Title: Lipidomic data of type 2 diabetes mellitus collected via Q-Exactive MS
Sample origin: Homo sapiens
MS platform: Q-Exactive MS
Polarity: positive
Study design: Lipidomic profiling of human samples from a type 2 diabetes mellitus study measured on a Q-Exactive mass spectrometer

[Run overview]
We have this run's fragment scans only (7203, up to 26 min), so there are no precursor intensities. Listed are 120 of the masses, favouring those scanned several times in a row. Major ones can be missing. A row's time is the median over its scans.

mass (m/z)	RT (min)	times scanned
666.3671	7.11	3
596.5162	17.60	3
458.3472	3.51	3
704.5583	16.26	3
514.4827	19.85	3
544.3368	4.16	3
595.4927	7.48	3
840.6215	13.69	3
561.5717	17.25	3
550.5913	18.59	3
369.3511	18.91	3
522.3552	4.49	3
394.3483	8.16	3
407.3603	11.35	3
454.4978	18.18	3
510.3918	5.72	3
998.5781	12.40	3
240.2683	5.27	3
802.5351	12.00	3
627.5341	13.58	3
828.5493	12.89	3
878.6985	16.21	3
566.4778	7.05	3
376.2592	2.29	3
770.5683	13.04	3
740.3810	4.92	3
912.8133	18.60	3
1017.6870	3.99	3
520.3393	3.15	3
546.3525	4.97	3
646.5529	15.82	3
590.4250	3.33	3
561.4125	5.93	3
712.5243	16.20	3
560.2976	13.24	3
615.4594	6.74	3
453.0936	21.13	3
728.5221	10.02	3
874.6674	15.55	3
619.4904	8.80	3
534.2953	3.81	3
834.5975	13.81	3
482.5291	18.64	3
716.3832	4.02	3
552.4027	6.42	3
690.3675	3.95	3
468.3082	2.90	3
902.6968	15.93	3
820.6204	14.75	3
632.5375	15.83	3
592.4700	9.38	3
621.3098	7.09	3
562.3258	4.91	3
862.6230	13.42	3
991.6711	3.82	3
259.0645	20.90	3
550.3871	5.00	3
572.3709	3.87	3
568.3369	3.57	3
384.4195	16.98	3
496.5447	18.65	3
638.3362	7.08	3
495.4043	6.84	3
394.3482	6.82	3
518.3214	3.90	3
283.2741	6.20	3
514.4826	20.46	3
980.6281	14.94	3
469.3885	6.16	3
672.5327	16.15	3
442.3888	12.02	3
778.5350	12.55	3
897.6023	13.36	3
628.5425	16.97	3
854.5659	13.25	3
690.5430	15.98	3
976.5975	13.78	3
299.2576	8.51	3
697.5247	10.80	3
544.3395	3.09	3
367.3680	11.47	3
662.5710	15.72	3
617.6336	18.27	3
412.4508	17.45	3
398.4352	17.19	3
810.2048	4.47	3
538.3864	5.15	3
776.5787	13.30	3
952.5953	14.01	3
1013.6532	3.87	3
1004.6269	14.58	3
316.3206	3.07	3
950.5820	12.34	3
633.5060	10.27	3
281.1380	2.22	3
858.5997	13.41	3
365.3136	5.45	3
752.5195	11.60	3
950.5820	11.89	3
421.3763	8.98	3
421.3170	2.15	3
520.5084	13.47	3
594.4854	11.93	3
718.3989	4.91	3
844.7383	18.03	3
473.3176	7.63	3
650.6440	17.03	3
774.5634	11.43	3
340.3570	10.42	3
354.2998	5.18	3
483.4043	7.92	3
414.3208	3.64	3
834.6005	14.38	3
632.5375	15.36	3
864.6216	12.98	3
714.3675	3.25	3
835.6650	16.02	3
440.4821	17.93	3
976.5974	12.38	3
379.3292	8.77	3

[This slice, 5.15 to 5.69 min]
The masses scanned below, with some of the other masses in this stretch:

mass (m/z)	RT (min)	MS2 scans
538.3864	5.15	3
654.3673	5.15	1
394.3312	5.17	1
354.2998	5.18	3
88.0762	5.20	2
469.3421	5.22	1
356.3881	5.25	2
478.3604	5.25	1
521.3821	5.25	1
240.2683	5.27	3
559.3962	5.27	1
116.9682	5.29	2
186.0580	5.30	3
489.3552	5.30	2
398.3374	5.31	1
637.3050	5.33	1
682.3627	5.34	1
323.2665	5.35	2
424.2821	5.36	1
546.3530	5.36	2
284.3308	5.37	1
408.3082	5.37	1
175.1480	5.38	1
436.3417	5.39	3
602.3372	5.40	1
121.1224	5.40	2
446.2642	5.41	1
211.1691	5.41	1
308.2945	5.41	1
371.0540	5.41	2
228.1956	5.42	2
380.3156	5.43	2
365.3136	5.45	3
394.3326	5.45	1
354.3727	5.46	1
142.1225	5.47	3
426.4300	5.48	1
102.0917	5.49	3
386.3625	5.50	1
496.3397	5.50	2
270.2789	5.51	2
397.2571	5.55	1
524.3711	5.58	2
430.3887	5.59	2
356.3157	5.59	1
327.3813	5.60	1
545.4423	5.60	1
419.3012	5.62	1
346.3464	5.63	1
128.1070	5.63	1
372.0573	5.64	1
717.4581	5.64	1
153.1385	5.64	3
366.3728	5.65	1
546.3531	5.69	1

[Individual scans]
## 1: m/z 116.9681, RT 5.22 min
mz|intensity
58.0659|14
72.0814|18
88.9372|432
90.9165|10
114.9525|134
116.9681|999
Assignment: Reads as inorganic or metal-containing ion.

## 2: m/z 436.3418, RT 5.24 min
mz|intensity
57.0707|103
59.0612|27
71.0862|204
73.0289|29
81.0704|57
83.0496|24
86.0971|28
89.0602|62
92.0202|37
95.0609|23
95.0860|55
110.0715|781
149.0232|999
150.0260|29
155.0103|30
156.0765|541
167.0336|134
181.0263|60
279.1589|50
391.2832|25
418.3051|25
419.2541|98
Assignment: Likely formula C26H42O4 ([M+NH4]+, ion C26H46NO4+). Likely class: Benzene and substituted derivatives. This scan alone may not settle the call.
Possible structures for C26H42O4 [M+NH4]+ (probability): 0.10 Dinonyl phthalate, CCCCCCCCCOC(=O)c1ccccc1C(=O)OCCCCCCCCC; 0.05 Octyl decyl phthalate, CCCCCCCCCCOC(=O)c1ccccc1C(=O)OCCCCCCCC; 0.03 1-O-heptyl 2-O-undecyl benzene-1,2-dicarboxylate, CCCCCCCCCCCOC(=O)c1ccccc1C(=O)OCCCCCCC; 0.03 bis(2-ethylheptyl) benzene-1,2-dicarboxylate, CCCCCC(CC)COC(=O)c1ccccc1C(=O)OCC(CC)CCCCC; 0.79 something else
Peak formulas, by exact mass: 57.0707 C4H9+; 71.0862 C5H11+; 81.0704 C6H9+; 95.0860 C7H11+; 149.0232 C8H5O3+; 167.0336 C8H7O4+; 279.1589 C16H23O4+

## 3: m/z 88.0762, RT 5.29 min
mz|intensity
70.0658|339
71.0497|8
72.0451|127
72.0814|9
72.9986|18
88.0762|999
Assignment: Likely formula C4H9NO ([M+H]+, ion C4H10NO+).
Peak formulas, by exact mass: 70.0658 C4H8N+; 72.0451 C3H6NO+; 88.0762 C4H10NO+ precursor

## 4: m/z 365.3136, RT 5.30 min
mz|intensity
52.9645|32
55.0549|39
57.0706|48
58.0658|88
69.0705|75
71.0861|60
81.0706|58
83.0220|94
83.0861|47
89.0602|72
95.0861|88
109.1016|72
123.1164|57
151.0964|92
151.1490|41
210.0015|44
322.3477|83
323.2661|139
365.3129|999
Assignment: Small ions: 151.1490 C11H19+, 109.1016 C8H13+, 95.0861 C7H11+, 89.0602 C4H9O2+, 83.0861 C6H11+, 81.0706 C6H9+, 71.0861 C5H11+, 69.0705 C5H9+, 58.0658 C3H8N+, 55.0549 C4H7+. Possible markers: 89.0602 (polyethylene glycol unit).

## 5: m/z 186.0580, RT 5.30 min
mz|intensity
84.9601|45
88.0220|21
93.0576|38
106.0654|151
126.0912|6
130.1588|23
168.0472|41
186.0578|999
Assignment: Ion formula probably C8H12NO2S+.
Peak formulas, by exact mass: 88.0220 C3H6NS+; 93.0576 C6H7N+•; 106.0654 C7H8N+; 126.0912 C7H12NO+; 186.0578 C8H12NO2S+ precursor

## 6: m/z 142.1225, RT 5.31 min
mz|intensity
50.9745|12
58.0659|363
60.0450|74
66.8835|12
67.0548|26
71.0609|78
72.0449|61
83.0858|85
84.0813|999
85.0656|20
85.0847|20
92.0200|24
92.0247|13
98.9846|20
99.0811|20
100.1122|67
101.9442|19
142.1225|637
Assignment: Likely formula C8H15NO ([M+H]+, ion C8H16NO+).
Peak formulas, by exact mass: 58.0659 C3H8N+; 60.0450 C2H6NO+; 72.0449 C3H6NO+; 83.0858 C6H11+; 84.0813 C5H10N+; 100.1122 C6H14N+; 142.1225 C8H16NO+ precursor

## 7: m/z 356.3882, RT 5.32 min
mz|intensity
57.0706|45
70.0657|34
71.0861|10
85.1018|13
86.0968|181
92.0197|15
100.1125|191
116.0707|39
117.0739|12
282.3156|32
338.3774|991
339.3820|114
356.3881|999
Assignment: Likely formula C23H49NO ([M+H]+, ion C23H50NO+).

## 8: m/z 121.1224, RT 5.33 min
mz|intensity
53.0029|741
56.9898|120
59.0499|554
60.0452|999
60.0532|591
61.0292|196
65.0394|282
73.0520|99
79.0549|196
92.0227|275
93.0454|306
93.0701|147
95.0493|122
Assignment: No confident match or formula.

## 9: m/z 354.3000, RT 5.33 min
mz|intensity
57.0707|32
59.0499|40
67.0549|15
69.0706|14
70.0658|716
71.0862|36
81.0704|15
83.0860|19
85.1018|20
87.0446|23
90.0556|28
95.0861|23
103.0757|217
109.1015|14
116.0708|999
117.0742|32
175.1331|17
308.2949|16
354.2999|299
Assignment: Likely N-Palmitoyl proline, CCCCCCCCCCCCCCCC(=O)N1CCCC1C(=O)O or a close isomer (C21H39NO3, [M+H]+). Likely class: Carboxylic acids and derivatives.
Peak formulas, by exact mass: 59.0499 C3H7O+; 70.0658 C4H8N+; 103.0757 C5H11O2+; 116.0708 C5H10NO2+; 354.2999 C21H40NO3+ precursor

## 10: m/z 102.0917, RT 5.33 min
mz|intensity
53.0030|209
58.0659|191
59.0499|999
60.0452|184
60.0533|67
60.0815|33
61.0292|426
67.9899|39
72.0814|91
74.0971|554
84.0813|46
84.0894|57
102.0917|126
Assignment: Ion formula probably C5H12NO+.
Peak formulas, by exact mass: 58.0659 C3H8N+; 59.0499 C3H7O+; 60.0452 C2H6NO+; 72.0814 C4H10N+; 74.0971 C4H12N+; 84.0813 C5H10N+; 102.0917 C5H12NO+ precursor

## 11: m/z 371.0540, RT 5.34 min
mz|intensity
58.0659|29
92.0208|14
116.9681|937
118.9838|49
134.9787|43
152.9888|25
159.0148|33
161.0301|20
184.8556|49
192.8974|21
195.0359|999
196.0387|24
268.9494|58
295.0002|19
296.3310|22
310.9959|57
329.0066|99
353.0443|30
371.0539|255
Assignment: Reads as metal adduct ion.

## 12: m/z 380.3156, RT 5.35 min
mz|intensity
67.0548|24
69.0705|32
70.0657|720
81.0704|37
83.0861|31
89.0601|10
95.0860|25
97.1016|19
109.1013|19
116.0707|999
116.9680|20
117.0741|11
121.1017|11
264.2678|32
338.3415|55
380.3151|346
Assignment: Tentatively the lipid FA 18:2 amide of valine (C23H41NO3, [M+H]+).
Peak formulas, by exact mass: 70.0657 C4H8N+; 116.0707 C5H10NO2+; 380.3151 C23H42NO3+ precursor

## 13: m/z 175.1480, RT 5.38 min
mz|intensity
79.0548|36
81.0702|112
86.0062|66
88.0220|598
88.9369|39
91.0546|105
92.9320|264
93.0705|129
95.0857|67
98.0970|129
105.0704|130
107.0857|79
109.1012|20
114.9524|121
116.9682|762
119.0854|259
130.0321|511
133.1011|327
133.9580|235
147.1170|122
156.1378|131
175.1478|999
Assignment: Ion formula probably C13H19+. May be an in-source fragment. Some main peaks are unassigned, so the spectrum may be mixed.

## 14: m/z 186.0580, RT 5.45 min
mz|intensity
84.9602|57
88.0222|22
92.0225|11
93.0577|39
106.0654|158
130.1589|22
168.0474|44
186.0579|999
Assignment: Ion formula probably C8H12NO2S+.
Peak formulas, by exact mass: 88.0222 C3H6NS+; 93.0577 C6H7N+•; 106.0654 C7H8N+; 168.0474 C8H10NOS+; 186.0579 C8H12NO2S+ precursor

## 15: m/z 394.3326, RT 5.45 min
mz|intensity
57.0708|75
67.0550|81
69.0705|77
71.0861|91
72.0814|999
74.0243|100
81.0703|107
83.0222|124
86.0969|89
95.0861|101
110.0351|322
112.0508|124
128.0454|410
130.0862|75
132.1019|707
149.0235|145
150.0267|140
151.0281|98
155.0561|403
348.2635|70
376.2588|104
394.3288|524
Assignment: Small ions: 132.1019 C6H14NO2+, 130.0862 C6H12NO2+, 112.0508 C4H6N3O+, 110.0351 C4H4N3O+, 95.0861 C7H11+, 86.0969 C5H12N+, 81.0703 C6H9+, 74.0243 C2H4NO2+, 72.0814 C4H10N+, 71.0861 C5H11+, 69.0705 C5H9+, 67.0550 C5H7+.

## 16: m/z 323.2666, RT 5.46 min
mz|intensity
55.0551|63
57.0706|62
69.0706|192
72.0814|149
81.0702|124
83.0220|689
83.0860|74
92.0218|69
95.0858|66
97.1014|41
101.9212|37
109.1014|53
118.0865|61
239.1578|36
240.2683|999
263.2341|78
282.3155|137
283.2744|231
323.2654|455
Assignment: Small ions: 118.0865 C5H12NO2+, 109.1014 C8H13+, 95.0858 C7H11+, 83.0860 C6H11+, 81.0702 C6H9+, 72.0814 C4H10N+, 69.0706 C5H9+.

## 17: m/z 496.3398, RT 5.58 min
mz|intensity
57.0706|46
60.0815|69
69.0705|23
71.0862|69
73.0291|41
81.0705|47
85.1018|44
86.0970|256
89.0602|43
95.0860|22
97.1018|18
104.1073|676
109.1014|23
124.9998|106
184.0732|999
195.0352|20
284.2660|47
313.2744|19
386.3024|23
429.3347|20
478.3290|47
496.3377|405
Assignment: LPC 16:0, C24H50NO7P, [M+H]+; lysophosphatidylcholine by its class-specific fragments.
Peak formulas, by exact mass: 57.0706 C4H9+; 60.0815 C3H10N+; 71.0862 C5H11+; 73.0291 C3H5O2+; 81.0705 C6H9+; 85.1018 C6H13+; 86.0970 C5H12N+; 104.1073 C5H14NO+; 124.9998 C2H6O4P+; 184.0732 C5H15NO4P+; 478.3290 C24H49NO6P+; 496.3377 C24H51NO7P+ precursor

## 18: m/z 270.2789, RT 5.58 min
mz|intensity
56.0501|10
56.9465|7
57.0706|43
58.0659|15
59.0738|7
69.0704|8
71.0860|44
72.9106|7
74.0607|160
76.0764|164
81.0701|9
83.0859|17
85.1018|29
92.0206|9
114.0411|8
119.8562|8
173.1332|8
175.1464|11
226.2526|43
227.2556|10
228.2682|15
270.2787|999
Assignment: Composition C17H36NO+; not identified further.
Peak formulas, by exact mass: 56.0501 C3H6N+; 57.0706 C4H9+; 58.0659 C3H8N+; 69.0704 C5H9+; 71.0860 C5H11+; 74.0607 C3H8NO+; 76.0764 C3H10NO+; 81.0701 C6H9+; 83.0859 C6H11+; 85.1018 C6H13+; 226.2526 C15H32N+; 228.2682 C15H34N+; 270.2787 C17H36NO+ precursor

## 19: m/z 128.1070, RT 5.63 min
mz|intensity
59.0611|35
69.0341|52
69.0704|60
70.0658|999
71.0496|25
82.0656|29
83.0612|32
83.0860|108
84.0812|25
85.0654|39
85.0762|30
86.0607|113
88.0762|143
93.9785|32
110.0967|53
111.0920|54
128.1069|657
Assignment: Composition C7H14NO+; not identified further.
Peak formulas, by exact mass: 69.0341 C4H5O+; 69.0704 C5H9+; 70.0658 C4H8N+; 83.0860 C6H11+; 86.0607 C4H8NO+; 88.0762 C4H10NO+; 110.0967 C7H12N+; 128.1069 C7H14NO+ precursor

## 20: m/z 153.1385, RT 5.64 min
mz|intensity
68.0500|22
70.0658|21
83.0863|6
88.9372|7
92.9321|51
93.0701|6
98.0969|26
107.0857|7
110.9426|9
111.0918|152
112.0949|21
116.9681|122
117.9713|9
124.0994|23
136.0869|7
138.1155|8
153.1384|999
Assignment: Composition C9H17N2+; not identified further.
Peak formulas, by exact mass: 68.0500 C4H6N+; 70.0658 C4H8N+; 83.0863 C6H11+; 98.0969 C6H12N+; 107.0857 C8H11+; 111.0918 C6H11N2+; 153.1384 C9H17N2+ precursor

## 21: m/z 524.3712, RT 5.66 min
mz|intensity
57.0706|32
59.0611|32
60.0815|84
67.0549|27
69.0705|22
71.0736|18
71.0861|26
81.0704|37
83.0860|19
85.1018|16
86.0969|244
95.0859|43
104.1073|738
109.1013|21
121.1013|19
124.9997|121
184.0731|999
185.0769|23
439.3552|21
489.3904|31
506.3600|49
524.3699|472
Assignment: Level 3: LPC 18:0 | C26H54NO7P | [M+H]+.
Peak formulas, by exact mass: 60.0815 C3H10N+; 86.0969 C5H12N+; 95.0859 C7H11+; 104.1073 C5H14NO+; 124.9997 C2H6O4P+; 184.0731 C5H15NO4P+; 524.3699 C26H55NO7P+ precursor

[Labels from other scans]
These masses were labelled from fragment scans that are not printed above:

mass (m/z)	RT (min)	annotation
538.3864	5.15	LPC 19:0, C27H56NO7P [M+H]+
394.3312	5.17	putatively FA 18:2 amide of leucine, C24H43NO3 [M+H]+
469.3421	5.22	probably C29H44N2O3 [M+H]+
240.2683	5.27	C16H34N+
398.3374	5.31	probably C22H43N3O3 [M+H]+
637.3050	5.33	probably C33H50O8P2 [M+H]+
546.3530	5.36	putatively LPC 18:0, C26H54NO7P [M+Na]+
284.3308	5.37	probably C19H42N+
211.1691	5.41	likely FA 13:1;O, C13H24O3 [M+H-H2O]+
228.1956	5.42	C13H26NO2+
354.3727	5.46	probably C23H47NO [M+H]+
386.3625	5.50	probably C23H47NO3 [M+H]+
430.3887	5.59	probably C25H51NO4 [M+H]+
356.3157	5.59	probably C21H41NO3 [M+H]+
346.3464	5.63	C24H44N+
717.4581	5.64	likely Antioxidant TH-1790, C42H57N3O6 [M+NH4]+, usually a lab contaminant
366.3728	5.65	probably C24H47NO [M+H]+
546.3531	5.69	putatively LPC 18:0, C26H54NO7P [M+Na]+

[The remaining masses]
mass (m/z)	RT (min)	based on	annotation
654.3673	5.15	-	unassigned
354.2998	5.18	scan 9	likely N-Palmitoyl proline or an isomer, C21H39NO3 [M+H]+
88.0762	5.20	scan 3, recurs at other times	probably C4H9NO [M+H]+ (perhaps background, or a peak's tail)
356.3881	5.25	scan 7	probably C23H49NO [M+H]+
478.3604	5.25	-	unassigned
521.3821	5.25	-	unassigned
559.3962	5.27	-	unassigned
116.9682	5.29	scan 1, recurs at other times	probably an inorganic or metal-containing ion (perhaps background, or a peak's tail)
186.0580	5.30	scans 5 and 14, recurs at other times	tentatively C8H12NO2S+ (perhaps background, or a peak's tail)
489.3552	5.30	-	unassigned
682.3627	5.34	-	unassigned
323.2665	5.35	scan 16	unassigned
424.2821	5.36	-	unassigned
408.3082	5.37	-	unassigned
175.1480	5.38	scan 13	tentatively C13H19+ (the spectrum may be mixed)
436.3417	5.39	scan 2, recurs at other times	probably C26H42O4 [M+NH4]+ (perhaps background, or a peak's tail)
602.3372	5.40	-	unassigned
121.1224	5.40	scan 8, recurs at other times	unassigned (perhaps background, or a peak's tail)
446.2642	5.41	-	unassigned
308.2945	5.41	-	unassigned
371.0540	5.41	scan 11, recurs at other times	probably a metal adduct ion (perhaps background, or a peak's tail)
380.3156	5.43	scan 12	tentatively FA 18:2 amide of valine, C23H41NO3 [M+H]+
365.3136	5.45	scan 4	unassigned
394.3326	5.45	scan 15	unassigned
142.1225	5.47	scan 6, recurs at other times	probably C8H15NO [M+H]+ (perhaps background, or a peak's tail)
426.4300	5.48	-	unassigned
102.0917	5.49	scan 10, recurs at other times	tentatively C5H12NO+ (perhaps background, or a peak's tail)
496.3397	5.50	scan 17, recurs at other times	LPC 16:0, C24H50NO7P [M+H]+ (perhaps background, or a peak's tail)
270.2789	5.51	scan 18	C17H36NO+
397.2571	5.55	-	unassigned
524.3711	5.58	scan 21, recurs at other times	LPC 18:0, C26H54NO7P [M+H]+ (perhaps background, or a peak's tail)
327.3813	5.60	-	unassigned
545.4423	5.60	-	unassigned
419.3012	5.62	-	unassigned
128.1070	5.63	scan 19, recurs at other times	C7H14NO+ (perhaps background, or a peak's tail)
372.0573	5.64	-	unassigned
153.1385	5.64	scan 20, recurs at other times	C9H17N2+ (perhaps background, or a peak's tail)